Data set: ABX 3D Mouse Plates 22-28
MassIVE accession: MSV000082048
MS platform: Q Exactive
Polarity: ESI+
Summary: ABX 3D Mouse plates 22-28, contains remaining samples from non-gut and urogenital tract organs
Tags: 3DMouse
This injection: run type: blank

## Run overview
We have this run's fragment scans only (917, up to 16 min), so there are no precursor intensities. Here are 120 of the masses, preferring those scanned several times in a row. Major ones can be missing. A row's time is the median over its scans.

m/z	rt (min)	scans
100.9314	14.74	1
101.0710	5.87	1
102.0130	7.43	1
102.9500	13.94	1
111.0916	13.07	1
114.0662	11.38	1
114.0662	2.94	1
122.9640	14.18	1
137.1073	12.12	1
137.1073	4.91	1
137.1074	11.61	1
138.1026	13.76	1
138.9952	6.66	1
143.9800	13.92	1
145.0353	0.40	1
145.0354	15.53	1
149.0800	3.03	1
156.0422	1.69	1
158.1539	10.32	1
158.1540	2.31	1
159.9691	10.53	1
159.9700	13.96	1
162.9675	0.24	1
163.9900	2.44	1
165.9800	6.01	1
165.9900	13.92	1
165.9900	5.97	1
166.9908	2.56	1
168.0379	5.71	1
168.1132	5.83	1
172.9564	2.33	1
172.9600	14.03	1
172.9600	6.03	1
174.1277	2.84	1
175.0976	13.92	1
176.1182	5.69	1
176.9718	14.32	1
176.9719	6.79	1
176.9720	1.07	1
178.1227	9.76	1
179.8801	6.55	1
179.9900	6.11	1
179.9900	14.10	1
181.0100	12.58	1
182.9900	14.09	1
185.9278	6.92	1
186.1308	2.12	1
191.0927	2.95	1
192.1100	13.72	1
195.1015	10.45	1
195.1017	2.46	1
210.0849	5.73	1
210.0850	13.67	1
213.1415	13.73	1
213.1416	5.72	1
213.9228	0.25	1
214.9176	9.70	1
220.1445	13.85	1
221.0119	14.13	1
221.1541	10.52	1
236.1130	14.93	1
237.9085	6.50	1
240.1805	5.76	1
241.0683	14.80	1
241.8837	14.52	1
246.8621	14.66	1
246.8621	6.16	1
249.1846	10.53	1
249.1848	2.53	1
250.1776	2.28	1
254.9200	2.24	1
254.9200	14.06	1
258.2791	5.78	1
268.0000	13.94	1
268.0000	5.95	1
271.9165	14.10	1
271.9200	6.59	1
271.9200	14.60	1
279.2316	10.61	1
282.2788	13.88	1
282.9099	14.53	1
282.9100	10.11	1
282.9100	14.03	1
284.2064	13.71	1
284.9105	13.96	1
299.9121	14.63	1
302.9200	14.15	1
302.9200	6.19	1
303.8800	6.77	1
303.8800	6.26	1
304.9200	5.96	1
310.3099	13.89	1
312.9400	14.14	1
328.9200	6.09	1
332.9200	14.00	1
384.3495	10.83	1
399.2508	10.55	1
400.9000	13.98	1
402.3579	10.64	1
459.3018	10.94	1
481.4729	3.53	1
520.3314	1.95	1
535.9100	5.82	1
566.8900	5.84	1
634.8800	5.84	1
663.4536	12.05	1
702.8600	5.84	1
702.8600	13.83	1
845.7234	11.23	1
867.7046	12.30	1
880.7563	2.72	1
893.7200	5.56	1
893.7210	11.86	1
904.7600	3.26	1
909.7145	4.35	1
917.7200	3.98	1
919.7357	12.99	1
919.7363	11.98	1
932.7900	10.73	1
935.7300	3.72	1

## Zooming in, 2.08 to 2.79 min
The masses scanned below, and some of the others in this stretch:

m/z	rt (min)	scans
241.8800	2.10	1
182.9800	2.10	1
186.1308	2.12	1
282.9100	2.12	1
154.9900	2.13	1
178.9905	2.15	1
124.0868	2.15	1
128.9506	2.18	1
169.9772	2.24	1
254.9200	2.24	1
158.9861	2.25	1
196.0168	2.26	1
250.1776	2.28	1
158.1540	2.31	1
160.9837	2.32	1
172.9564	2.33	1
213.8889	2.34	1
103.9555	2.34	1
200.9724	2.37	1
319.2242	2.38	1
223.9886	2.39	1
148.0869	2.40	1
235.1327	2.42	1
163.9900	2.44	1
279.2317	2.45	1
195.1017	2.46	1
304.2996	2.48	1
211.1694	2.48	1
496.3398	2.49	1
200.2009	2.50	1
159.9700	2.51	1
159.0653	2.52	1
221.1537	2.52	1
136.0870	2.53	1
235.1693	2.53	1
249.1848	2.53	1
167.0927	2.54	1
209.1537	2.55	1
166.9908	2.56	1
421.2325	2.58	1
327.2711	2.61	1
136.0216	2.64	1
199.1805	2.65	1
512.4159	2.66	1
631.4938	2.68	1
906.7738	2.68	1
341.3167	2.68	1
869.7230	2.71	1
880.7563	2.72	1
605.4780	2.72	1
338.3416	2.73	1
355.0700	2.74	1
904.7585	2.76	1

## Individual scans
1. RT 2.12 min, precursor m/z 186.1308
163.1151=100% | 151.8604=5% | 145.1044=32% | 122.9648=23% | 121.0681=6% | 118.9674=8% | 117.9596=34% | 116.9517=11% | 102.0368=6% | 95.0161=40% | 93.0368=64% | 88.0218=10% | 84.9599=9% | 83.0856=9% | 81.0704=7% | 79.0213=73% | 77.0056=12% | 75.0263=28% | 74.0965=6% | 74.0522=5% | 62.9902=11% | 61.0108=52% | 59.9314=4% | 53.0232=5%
Small ions: 83.0856 C6H11+, 81.0704 C6H9+, 74.0965 C4H12N+. No confident formula. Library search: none.

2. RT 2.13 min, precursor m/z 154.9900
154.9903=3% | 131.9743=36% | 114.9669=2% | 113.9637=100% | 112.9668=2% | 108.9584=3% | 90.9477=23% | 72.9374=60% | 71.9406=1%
Likely inorganic or metal-containing ion.

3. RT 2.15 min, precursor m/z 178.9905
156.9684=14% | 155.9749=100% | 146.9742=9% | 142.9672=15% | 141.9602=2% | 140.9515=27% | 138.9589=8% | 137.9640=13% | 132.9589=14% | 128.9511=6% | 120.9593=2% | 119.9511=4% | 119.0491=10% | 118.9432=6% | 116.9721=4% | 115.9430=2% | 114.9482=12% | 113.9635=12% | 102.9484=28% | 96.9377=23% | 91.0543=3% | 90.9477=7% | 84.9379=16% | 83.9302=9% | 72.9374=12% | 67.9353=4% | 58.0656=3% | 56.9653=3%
Likely inorganic or metal-containing ion.

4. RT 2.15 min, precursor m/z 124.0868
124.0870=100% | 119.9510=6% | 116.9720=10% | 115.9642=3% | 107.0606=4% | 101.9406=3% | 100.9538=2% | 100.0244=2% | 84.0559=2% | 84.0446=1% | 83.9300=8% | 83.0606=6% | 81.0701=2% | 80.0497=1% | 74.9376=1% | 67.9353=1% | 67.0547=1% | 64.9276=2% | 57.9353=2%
The ion is C6H10N3+.

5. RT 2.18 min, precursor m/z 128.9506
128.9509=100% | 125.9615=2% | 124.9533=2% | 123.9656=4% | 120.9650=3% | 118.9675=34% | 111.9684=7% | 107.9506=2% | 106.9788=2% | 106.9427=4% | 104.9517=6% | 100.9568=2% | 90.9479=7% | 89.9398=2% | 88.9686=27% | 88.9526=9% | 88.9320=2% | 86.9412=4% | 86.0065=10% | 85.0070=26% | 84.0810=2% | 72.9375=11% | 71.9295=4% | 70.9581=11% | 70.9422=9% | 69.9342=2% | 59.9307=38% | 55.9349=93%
Likely inorganic or metal-containing ion.

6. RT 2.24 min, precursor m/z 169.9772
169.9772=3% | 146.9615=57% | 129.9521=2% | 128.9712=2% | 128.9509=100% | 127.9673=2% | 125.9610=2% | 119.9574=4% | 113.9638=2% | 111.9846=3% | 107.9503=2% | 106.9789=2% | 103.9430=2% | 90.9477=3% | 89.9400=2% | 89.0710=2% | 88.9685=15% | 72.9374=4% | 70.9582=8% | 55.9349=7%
Likely inorganic or metal-containing ion.

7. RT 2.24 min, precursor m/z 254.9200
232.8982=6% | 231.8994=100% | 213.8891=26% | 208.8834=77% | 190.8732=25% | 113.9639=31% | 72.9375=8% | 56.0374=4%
Likely inorganic or metal-containing ion.

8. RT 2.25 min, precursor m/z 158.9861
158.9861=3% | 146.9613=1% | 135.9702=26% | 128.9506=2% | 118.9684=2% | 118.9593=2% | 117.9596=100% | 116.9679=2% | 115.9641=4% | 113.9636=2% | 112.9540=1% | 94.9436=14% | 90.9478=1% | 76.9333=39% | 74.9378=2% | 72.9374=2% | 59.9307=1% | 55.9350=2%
Likely inorganic or metal-containing ion.

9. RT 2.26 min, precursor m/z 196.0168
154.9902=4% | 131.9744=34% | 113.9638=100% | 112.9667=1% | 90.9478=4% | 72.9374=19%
Likely inorganic or metal-containing ion.

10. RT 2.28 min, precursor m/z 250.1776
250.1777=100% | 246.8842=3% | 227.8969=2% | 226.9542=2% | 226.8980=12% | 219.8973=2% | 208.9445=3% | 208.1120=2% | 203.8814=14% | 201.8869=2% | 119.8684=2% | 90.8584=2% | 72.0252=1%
The ion is C13H25NNaO2+. This ion alone may not settle the call.

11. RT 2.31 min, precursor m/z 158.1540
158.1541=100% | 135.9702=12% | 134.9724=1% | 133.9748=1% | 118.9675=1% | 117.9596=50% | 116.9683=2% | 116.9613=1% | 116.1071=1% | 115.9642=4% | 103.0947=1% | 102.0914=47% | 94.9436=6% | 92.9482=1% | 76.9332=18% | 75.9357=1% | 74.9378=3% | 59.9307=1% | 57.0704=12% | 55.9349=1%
Likely formula C9H19NO ([M+H]+, ion C9H20NO+).

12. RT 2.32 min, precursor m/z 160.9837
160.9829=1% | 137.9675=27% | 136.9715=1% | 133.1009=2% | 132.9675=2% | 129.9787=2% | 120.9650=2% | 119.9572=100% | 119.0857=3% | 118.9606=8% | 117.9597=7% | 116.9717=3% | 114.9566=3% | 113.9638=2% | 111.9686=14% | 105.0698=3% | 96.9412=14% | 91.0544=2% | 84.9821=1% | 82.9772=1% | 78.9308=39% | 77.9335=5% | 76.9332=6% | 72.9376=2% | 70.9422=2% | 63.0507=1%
Likely inorganic or metal-containing ion.

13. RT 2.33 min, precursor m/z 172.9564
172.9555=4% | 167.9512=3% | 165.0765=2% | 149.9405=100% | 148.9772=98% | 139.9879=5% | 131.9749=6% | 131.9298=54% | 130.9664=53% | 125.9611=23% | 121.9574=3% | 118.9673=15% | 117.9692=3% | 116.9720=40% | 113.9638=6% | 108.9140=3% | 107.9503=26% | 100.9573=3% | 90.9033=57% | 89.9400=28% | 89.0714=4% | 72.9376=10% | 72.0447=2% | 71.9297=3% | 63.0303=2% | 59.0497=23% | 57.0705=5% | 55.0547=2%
Likely inorganic or metal-containing ion.

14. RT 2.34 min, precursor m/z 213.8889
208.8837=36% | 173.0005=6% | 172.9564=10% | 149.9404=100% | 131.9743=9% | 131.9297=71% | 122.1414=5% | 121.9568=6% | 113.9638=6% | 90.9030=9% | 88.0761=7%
Likely inorganic or metal-containing ion.

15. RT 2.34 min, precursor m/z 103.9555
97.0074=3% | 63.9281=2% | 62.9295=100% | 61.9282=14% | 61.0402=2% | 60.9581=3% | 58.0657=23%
Likely inorganic or metal-containing ion.

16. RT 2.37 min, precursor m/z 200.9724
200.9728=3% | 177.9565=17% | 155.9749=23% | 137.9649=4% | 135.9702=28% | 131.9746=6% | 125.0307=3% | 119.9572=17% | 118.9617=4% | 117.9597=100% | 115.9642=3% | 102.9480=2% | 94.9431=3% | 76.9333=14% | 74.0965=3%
Likely inorganic or metal-containing ion.

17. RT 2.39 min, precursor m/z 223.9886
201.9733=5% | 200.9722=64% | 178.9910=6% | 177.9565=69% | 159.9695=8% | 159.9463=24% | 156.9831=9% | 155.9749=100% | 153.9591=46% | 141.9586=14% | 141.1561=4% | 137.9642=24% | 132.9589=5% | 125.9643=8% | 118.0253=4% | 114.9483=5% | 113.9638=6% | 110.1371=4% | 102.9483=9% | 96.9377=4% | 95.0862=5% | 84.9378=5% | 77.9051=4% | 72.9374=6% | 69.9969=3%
Likely inorganic or metal-containing ion.

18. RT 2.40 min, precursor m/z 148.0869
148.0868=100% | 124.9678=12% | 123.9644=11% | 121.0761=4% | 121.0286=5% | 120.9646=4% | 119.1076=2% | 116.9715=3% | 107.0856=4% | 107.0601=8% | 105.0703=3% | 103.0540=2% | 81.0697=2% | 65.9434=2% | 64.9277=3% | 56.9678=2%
Ion formula probably C8H10N3+.

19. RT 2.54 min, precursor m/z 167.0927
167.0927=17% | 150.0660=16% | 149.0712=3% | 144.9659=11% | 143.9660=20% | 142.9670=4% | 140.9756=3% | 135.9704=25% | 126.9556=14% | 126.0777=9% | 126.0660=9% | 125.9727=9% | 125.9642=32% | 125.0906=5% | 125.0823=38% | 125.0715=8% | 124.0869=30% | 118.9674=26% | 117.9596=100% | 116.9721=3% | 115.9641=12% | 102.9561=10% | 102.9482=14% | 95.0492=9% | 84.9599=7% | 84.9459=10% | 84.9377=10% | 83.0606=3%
Ion formula probably C7H11N4O+. The call may need more than this one scan. Some main peaks are unassigned, so the spectrum may be mixed.

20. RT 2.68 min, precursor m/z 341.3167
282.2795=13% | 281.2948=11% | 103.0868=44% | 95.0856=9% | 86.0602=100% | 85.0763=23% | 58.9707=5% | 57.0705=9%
Likely formula C20H40N2O2 ([M+H]+, ion C20H41N2O2+).
Assigned peaks: 282.2795: C18H36NO+ | 281.2948: C18H37N2+ | 103.0868: C4H11N2O+ | 95.0856: C7H11+ | 86.0602: C4H8NO+ | 85.0763: C4H9N2+ | 57.0705: C4H9+
Chance of each structure for C20H40N2O2 [M+H]+: CCCCCCCCCCCCCCCC(=O)NCCNC(C)=O (in silico) 0.20 | none of these 0.80

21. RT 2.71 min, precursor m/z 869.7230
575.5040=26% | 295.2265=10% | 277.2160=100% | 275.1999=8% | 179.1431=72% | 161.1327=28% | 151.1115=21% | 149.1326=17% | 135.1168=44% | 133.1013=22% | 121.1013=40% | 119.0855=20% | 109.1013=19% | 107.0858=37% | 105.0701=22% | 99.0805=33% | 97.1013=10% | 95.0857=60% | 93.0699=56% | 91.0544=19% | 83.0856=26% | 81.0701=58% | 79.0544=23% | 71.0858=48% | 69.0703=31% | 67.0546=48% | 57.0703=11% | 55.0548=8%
Small ions: 161.1327 C12H17+, 149.1326 C11H17+, 135.1168 C10H15+, 133.1013 C10H13+, 121.1013 C9H13+, 119.0855 C9H11+, 109.1013 C8H13+, 107.0858 C8H11+, 105.0701 C8H9+, 97.1013 C7H13+, 95.0857 C7H11+, 93.0699 C7H9+, 91.0544 C7H7+, 83.0856 C6H11+, 81.0701 C6H9+, 79.0544 C6H7+, 71.0858 C5H11+, 69.0703 C5H9+, 67.0546 C5H7+, 57.0703 C4H9+, 55.0548 C4H7+. No confident formula. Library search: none.

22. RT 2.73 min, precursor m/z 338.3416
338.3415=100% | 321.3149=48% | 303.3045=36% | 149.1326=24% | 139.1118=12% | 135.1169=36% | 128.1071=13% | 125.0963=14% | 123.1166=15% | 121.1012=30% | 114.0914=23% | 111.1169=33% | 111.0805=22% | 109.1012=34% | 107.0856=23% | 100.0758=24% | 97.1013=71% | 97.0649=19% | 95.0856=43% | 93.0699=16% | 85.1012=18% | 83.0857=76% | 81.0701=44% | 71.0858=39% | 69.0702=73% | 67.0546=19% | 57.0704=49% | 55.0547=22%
Likely formula C22H43NO ([M+H]+, ion C22H44NO+). Class: Fatty Acyls.
Assigned peaks: 338.3415: precursor | 321.3149: C22H41O+ | 303.3045: C22H39+ | 149.1326: C11H17+ | 139.1118: C9H15O+ | 135.1169: C10H15+ | 128.1071: C7H14NO+ | 125.0963: C8H13O+ | 123.1166: C9H15+ | 121.1012: C9H13+ | 114.0914: C6H12NO+ | 111.1169: C8H15+ | 111.0805: C7H11O+ | 109.1012: C8H13+ | 107.0856: C8H11+ | 100.0758: C5H10NO+ | 97.1013: C7H13+ | 97.0649: C6H9O+ | 95.0856: C7H11+ | 93.0699: C7H9+ | 85.1012: C6H13+ | 83.0857: C6H11+ | 81.0701: C6H9+ | 71.0858: C5H11+ | 69.0702: C5H9+ | 67.0546: C5H7+ | 57.0704: C4H9+ | 55.0547: C4H7+

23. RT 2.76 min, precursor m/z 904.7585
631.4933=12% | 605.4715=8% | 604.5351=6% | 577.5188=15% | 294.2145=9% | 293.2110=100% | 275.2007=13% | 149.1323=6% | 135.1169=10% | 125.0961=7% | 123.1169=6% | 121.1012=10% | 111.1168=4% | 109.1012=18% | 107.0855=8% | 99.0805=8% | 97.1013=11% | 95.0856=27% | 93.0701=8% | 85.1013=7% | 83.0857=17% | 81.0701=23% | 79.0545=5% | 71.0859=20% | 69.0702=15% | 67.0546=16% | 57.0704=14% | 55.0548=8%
Ion formula probably C55H102NO8+.
Assigned peaks: 631.4933: C39H67O6+ | 577.5188: C37H69O4+ | 293.2110: C18H29O3+ | 275.2007: C18H27O2+ | 149.1323: C11H17+ | 135.1169: C10H15+ | 125.0961: C8H13O+ | 123.1169: C9H15+ | 121.1012: C9H13+ | 111.1168: C8H15+ | 109.1012: C8H13+ | 107.0855: C8H11+ | 99.0805: C6H11O+ | 97.1013: C7H13+ | 95.0856: C7H11+ | 93.0701: C7H9+ | 85.1013: C6H13+ | 83.0857: C6H11+ | 81.0701: C6H9+ | 79.0545: C6H7+ | 71.0859: C5H11+ | 69.0702: C5H9+ | 67.0546: C5H7+ | 57.0704: C4H9+ | 55.0548: C4H7+

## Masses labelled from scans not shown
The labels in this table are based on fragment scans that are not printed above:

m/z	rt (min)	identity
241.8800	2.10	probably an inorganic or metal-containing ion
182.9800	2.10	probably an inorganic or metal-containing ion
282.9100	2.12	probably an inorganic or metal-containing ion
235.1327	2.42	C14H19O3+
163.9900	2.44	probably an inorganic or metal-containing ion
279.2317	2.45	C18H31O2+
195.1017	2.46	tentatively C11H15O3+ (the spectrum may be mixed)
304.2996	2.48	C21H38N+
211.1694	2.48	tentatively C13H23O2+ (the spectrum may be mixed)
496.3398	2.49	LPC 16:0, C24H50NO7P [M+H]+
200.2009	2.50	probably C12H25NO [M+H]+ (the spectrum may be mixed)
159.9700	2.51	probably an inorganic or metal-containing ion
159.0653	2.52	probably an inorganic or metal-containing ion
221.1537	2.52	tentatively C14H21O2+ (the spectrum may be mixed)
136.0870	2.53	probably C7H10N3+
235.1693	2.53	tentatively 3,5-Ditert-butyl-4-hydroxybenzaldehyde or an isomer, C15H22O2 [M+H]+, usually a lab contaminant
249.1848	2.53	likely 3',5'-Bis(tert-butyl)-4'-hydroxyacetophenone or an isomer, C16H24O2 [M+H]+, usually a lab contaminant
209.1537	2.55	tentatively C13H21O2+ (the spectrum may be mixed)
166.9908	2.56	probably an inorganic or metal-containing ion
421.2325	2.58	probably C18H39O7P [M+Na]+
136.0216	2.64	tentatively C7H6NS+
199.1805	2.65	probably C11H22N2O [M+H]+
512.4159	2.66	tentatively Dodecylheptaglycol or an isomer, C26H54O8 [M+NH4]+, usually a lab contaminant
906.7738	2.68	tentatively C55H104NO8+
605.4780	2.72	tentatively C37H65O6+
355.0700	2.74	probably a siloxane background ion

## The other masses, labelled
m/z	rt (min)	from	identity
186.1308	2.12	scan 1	unassigned
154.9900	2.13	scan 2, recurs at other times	probably an inorganic or metal-containing ion (perhaps background, or a peak's tail)
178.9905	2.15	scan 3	probably an inorganic or metal-containing ion
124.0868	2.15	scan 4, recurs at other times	probably C6H10N3+ (perhaps background, or a peak's tail)
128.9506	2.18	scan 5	probably an inorganic or metal-containing ion
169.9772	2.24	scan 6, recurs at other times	probably an inorganic or metal-containing ion (perhaps background, or a peak's tail)
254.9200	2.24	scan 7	probably an inorganic or metal-containing ion
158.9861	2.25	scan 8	probably an inorganic or metal-containing ion
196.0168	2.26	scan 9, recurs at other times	probably an inorganic or metal-containing ion (perhaps background, or a peak's tail)
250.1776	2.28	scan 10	probably C13H25NNaO2+
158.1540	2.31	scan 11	probably C9H19NO [M+H]+
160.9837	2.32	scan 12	probably an inorganic or metal-containing ion
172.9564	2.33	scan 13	probably an inorganic or metal-containing ion
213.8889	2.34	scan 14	probably an inorganic or metal-containing ion
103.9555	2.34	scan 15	probably an inorganic or metal-containing ion
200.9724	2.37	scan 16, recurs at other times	probably an inorganic or metal-containing ion (perhaps background, or a peak's tail)
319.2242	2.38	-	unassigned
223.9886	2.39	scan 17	probably an inorganic or metal-containing ion
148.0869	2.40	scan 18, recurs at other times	tentatively C8H10N3+ (perhaps background, or a peak's tail)
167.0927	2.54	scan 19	tentatively C7H11N4O+ (the spectrum may be mixed)
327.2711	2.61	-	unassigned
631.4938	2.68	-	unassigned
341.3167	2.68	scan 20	probably C20H40N2O2 [M+H]+
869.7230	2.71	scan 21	unassigned
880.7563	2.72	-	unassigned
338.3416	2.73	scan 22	probably C22H43NO [M+H]+
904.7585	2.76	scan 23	tentatively C55H102NO8+